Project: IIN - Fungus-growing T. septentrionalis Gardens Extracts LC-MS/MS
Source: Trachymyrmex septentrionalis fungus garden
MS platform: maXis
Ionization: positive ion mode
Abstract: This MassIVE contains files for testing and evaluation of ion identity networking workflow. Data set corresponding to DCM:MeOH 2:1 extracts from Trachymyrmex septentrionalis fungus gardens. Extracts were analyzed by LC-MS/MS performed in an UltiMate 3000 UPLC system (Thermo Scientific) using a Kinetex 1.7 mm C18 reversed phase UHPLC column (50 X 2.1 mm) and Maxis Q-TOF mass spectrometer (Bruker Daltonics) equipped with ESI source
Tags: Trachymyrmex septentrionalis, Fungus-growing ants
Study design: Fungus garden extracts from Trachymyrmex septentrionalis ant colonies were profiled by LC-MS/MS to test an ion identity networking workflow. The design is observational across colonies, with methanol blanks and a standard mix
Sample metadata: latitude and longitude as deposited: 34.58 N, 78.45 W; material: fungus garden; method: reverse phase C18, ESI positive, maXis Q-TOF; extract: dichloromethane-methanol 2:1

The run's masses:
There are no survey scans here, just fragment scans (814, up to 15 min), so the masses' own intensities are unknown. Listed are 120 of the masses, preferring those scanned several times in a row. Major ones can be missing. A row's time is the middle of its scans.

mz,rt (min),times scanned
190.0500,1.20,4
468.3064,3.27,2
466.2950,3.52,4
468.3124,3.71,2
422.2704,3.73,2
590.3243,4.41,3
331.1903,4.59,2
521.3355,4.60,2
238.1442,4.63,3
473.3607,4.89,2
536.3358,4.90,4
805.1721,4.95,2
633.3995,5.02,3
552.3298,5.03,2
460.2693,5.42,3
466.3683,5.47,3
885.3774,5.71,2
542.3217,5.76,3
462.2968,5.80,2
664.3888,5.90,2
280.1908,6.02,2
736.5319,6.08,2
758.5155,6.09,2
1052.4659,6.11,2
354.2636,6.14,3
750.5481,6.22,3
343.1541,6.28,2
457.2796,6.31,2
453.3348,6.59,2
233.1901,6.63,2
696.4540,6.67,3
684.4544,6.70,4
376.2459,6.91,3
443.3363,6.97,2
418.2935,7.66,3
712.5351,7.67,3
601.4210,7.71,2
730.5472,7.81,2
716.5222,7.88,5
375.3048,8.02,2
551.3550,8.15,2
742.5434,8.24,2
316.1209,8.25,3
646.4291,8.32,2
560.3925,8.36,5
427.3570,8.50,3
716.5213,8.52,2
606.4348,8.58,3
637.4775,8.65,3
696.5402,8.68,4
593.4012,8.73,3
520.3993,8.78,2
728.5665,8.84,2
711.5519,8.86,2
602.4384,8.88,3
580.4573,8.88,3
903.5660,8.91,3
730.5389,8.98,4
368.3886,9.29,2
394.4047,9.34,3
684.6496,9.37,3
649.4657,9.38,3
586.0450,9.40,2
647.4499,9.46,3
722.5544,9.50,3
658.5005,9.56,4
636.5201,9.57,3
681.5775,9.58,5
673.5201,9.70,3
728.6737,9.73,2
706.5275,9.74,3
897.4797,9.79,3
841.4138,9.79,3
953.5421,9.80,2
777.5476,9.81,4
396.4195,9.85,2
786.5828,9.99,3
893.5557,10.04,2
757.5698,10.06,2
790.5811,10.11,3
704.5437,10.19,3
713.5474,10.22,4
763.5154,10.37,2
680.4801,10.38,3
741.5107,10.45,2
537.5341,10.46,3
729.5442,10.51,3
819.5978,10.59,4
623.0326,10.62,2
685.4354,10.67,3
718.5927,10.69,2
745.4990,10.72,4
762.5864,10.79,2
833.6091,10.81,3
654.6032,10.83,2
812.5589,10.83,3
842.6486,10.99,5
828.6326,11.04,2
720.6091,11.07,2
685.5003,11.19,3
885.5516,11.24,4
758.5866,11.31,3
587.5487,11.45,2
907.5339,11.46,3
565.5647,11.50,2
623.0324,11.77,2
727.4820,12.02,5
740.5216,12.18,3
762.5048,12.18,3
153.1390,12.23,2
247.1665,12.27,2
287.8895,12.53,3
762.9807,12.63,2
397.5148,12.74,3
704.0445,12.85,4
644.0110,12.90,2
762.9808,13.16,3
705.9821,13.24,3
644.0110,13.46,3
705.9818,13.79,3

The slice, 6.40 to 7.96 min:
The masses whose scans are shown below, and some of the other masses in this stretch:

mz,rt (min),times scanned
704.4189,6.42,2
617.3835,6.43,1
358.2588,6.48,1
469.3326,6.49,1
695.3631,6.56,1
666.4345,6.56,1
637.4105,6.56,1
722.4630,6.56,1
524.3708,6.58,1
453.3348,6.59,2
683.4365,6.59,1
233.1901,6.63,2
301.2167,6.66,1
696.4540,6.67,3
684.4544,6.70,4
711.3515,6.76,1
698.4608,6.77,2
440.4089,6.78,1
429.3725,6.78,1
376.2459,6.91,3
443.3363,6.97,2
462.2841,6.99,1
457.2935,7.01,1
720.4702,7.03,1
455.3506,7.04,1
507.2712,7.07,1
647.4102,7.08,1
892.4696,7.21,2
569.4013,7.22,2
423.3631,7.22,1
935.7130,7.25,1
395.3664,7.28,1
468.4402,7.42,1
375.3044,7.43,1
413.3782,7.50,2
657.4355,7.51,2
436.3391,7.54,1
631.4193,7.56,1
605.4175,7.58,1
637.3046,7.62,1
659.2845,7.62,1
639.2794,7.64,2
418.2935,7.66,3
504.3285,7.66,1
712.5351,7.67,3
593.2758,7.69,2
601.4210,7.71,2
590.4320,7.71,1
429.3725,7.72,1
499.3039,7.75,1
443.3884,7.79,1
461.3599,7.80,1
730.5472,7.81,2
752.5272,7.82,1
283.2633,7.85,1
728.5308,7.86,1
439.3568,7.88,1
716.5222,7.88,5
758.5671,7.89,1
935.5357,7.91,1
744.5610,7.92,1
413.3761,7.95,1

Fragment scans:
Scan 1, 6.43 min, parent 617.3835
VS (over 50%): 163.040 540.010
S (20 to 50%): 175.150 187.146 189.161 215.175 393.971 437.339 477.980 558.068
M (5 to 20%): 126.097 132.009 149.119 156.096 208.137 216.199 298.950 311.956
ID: Best ion formula, uncertain: C39H53O6+. Much of the strong signal is not assigned to this ion.

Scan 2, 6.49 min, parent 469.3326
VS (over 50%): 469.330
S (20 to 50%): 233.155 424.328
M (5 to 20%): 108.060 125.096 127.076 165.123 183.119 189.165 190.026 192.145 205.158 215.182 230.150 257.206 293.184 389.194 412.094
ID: The ion is C30H45O4+. A better scan would help confirm this.

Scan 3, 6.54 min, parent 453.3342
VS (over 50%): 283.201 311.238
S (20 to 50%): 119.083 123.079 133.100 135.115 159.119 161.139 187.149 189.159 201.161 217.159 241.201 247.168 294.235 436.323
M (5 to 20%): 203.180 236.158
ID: Best ion formula, uncertain: C30H45O3+. Much of the strong signal is not assigned to this ion.

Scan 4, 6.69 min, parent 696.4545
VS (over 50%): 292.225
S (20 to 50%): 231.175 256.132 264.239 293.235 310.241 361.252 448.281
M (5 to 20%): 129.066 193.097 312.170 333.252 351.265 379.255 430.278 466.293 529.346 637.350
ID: Best ion formula, uncertain: C35H62N5O9+. (p = 0.64).
Possible structures for C35H61N5O9 [M+H]+ (probability):
  0.38 Stephensiolide J, CCCCCCCCC=CCCCC(=O)NC1C(=O)NC(CO)C(=O)NC(CO)C(=O)NC(C(C)C)C(=O)NC(C(C)CC)C(=O)OC1C
  0.62 something else
Peaks:
  529.346 = C27H49N2O8+
  466.293 = C24H40N3O6+
  448.281 = C24H38N3O5+
  379.255 = C16H35N4O6+
  361.252 = C26H33O+
  333.252 = C20H33N2O2+
  312.170 = C18H22N3O2+
  264.239 = C11H30N5O2+
  231.175 = C16H23O+
  193.097 = C10H13N2O2+
  129.066 = C5H9N2O2+

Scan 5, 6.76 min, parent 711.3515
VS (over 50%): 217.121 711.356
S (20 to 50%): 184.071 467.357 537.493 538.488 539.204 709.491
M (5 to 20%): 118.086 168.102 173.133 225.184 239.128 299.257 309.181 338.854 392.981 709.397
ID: Small ions: 173.133 C13H17+, 118.086 C5H12NO2+.

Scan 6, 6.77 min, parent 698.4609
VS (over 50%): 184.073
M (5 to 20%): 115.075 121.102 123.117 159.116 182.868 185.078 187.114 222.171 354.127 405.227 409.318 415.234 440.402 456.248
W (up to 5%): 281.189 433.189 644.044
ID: Small ions: 123.117 C9H15+, 121.102 C9H13+.

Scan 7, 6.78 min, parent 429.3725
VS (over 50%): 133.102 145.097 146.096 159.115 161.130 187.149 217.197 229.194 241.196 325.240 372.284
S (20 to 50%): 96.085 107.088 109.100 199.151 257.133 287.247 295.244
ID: The ion is C29H49O2+. Much of the strong signal is not assigned to this ion.

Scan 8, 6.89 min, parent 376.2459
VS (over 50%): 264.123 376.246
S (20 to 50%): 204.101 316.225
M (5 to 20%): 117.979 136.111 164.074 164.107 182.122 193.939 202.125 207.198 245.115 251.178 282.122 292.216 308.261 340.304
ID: Best ion formula, uncertain: C20H35NNaO4+. A better scan would help confirm this.

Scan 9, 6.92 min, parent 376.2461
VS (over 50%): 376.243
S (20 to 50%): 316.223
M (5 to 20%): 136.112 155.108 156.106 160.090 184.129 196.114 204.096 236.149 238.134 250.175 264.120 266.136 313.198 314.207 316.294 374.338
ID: Best ion formula, uncertain: C20H35NNaO4+. A better scan would help confirm this.

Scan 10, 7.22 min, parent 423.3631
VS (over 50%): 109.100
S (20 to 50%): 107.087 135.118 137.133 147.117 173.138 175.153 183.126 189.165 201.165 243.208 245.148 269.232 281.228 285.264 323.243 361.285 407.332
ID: Ranked ion formulas (unconfirmed): C30H47O+ 0.59. If C30H47O+: fragment formulas: 407.332 C29H43O+, 281.228 C21H29+, 243.208 C18H27+, 201.165 C15H21+, 189.165 C14H21+, 147.117 C11H15+, 137.133 C10H17+, 109.100 C8H13+, 107.087 C8H11+.

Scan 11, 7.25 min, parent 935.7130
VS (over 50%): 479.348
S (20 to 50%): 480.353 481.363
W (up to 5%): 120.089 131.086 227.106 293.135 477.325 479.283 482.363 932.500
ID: Best ion formula, uncertain: C60H96NaO6+. (p = 0.79).
Peaks:
  477.325 = C28H45O6+

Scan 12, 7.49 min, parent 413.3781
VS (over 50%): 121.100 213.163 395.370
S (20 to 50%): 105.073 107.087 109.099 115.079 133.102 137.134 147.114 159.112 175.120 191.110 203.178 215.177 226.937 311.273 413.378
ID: The ion is C29H49O+.

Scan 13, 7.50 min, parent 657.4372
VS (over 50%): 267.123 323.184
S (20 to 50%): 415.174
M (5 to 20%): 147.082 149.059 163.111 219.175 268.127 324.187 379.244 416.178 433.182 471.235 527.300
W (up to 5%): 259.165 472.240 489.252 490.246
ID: [M+H]+ of C39H60O8; best candidate, uncertain: CC(C)(C)c1cc(CCC(=O)OCC(CO)(CO)COC(=O)CCc2cc(C(C)(C)C)c(O)c(C(C)(C)C)c2)cc(C(C)(C)C)c1O. (p = 0.64). Class: Benzene and substituted derivatives.
Possible structures for C39H60O8 [M+H]+ (probability):
  0.64 CC(C)(C)c1cc(CCC(=O)OCC(CO)(CO)COC(=O)CCc2cc(C(C)(C)C)c(O)c(C(C)(C)C)c2)cc(C(C)(C)C)c1O
  0.07 CC(C)(C)c1cc(CCC(=O)OCC(C)(COC(=O)CCc2cc(C(C)(C)C)c(O)c(C(C)(C)C)c2)C(O)O)cc(C(C)(C)C)c1O
  0.29 something else
Peaks:
  527.300 = C31H43O7+
  489.252 = C27H37O8+
  471.235 = C27H35O7+
  433.182 = C23H29O8+
  415.174 = C23H27O7+
  323.184 = C18H27O5+
  267.123 = C14H19O5+
  219.175 = C15H23O+
  163.111 = C11H15O+
  149.059 = C9H9O2+

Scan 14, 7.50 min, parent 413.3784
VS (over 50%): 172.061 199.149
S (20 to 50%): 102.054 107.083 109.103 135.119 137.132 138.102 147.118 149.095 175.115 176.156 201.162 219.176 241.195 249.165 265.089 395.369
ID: Best ion formula, uncertain: C29H49O+.

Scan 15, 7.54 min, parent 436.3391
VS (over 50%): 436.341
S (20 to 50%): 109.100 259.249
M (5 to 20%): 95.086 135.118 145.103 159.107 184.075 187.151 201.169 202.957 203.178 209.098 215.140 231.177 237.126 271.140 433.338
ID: Small ions: 135.118 C10H15+, 95.086 C7H11+.

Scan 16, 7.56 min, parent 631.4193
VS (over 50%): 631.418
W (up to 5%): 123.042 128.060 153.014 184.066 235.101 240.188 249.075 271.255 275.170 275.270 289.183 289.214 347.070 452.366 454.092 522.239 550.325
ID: Best ion formula, uncertain: C35H60NaO8+. This ion alone may not settle the call.

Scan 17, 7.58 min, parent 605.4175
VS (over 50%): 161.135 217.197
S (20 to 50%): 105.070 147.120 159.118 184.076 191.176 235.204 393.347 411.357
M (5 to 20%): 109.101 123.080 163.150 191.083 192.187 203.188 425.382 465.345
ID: Small ions: 109.101 C8H13+, 105.070 C8H9+.

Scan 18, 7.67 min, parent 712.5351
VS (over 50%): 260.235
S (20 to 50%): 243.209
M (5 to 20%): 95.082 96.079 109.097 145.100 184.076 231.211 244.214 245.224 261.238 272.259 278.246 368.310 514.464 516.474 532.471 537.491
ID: A weak lead: HexCer 34:3;O3, C40H73NO9, [M+H]+. (p = 0.85).
Peaks:
  532.471 = C34H62NO3+
  514.464 = C34H60NO2+
  278.246 = C18H32NO+
  272.259 = C16H34NO2+
  245.224 = C18H29+
  243.209 = C18H27+
  231.211 = C17H27+
  184.076 = C12H10NO+
  145.100 = C11H13+

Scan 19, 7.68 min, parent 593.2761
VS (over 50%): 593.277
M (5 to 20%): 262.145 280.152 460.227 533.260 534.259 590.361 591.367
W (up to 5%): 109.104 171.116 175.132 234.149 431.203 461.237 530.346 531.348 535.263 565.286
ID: Best ion formula, uncertain: C35H37N4O5+.

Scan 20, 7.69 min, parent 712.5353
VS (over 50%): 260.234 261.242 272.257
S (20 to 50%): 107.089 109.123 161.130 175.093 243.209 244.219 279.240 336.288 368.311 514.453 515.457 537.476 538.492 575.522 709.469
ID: Best ion formula, uncertain: C40H74NO9+. (p = 0.78).
Peaks:
  575.522 = C34H71O6+
  515.457 = C38H59+
  336.288 = C21H38NO2+
  272.257 = C16H34NO2+
  261.242 = C15H33O3+
  243.209 = C18H27+

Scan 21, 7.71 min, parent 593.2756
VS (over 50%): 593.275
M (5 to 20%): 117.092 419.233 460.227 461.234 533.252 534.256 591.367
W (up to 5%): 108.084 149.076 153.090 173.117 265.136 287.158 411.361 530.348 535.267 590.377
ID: Mass differences fit C2H4O2 to 533.252, C5H8O4 to 461.234. Small ions: 117.092 C6H13O2+.

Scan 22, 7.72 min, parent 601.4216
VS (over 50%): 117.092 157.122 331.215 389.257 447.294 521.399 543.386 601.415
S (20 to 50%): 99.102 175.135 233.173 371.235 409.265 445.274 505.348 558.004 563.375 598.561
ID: Small ions: 117.092 C6H13O2+.

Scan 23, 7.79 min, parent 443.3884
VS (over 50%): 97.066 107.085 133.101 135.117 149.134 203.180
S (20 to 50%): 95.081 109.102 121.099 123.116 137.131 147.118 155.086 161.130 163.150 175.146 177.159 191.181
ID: Likely formula C30H50O2 ([M+H]+, ion C30H51O2+).

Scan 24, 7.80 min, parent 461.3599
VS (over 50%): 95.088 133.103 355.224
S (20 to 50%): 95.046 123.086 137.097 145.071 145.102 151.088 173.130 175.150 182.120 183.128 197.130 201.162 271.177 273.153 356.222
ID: Small ions: 145.102 C11H13+, 137.097 C9H13O+.

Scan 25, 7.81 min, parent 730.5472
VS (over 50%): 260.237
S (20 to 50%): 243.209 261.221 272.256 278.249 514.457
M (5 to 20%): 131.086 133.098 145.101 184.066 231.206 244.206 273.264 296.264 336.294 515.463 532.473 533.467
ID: Best ion formula, uncertain: C40H76NO10+. (p = 0.62).
Peaks:
  533.467 = C38H61O+
  532.473 = C34H62NO3+
  515.463 = C31H63O5+
  278.249 = C18H32NO+
  272.256 = C16H34NO2+
  261.221 = C18H29O+
  260.237 = C18H30N+
  244.206 = C17H26N+
  243.209 = C18H27+
  145.101 = C11H13+
  131.086 = C10H11+

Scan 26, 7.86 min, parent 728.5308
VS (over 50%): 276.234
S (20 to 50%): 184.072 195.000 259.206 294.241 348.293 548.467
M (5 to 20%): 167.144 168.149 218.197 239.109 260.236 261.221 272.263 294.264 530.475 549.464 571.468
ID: Best ion formula, uncertain: C40H74NO10+. (p = 0.72).
Peaks:
  571.468 = C37H63O4+
  549.464 = C38H61O2+
  548.467 = C34H62NO4+
  294.241 = C18H32NO2+
  276.234 = C18H30NO+
  261.221 = C18H29O+
  260.236 = C18H30N+
  259.206 = C18H27O+
  167.144 = C11H19O+

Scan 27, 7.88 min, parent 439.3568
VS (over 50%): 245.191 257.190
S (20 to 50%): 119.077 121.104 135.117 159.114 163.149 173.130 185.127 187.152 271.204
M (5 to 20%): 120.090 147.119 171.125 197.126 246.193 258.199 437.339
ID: The ion is C30H47O2+.

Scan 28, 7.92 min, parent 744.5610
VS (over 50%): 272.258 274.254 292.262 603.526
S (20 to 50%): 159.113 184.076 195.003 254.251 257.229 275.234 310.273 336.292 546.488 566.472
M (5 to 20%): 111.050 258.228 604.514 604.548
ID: A weak lead: HexCer 35:2;O4, C41H77NO10, [M+H]+. (p = 0.57).
Peaks:
  604.548 = C35H74NO6+
  604.514 = C34H70NO7+
  546.488 = C35H64NO3+
  336.292 = C21H38NO2+
  310.273 = C19H36NO2+
  292.262 = C19H34NO+
  274.254 = C19H32N+
  272.258 = C16H34NO2+
  184.076 = C12H10NO+

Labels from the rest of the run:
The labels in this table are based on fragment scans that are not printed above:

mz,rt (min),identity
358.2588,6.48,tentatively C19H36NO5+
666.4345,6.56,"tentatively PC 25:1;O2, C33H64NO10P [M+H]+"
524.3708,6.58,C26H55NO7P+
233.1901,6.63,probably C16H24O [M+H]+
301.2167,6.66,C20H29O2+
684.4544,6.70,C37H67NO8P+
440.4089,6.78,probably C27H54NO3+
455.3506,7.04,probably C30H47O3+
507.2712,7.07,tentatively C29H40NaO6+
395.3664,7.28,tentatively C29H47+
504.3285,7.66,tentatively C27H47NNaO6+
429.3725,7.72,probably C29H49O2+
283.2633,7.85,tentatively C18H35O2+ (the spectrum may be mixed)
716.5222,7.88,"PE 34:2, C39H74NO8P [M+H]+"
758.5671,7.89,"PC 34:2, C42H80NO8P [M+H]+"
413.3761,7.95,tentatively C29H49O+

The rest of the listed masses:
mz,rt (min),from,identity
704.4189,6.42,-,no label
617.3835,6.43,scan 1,tentatively C39H53O6+ (the spectrum may be mixed)
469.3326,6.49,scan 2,probably C30H45O4+
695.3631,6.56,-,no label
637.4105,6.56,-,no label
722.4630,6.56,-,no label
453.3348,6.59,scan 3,tentatively C30H45O3+ (the spectrum may be mixed)
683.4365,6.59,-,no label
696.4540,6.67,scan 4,tentatively C35H62N5O9+
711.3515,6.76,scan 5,no label
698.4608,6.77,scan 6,no label
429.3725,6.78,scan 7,probably C29H49O2+ (the spectrum may be mixed)
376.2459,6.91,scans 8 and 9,tentatively C20H35NNaO4+
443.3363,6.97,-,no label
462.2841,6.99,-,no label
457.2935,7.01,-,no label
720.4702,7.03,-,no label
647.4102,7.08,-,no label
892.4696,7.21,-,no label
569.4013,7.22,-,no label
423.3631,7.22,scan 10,no label
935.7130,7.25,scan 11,tentatively C60H96NaO6+
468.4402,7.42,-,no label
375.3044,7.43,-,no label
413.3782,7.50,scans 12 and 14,probably C29H49O+
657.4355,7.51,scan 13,"tentatively CC(C)(C)c1cc(CCC(=O)OCC(CO)(CO)COC(=O)CCc2cc(C(C)(C)C)c(O)c(C(C)(C)C)c2)cc(C(C)(C)C)c1O, C39H60O8 [M+H]+, usually a lab contaminant"
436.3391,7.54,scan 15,no label
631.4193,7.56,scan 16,tentatively C35H60NaO8+
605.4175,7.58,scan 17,no label
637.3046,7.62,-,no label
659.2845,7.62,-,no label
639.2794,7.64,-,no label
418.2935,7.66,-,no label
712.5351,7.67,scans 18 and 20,"tentatively HexCer 34:3;O3, C40H73NO9 [M+H]+"
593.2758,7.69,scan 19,tentatively C35H37N4O5+
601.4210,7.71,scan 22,no label
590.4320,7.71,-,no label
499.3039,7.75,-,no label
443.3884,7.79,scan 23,probably C30H50O2 [M+H]+
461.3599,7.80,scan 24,no label
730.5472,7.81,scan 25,tentatively C40H76NO10+
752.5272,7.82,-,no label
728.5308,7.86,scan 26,tentatively C40H74NO10+
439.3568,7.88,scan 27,probably C30H47O2+
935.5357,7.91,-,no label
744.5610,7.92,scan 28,"tentatively HexCer 35:2;O4, C41H77NO10 [M+H]+"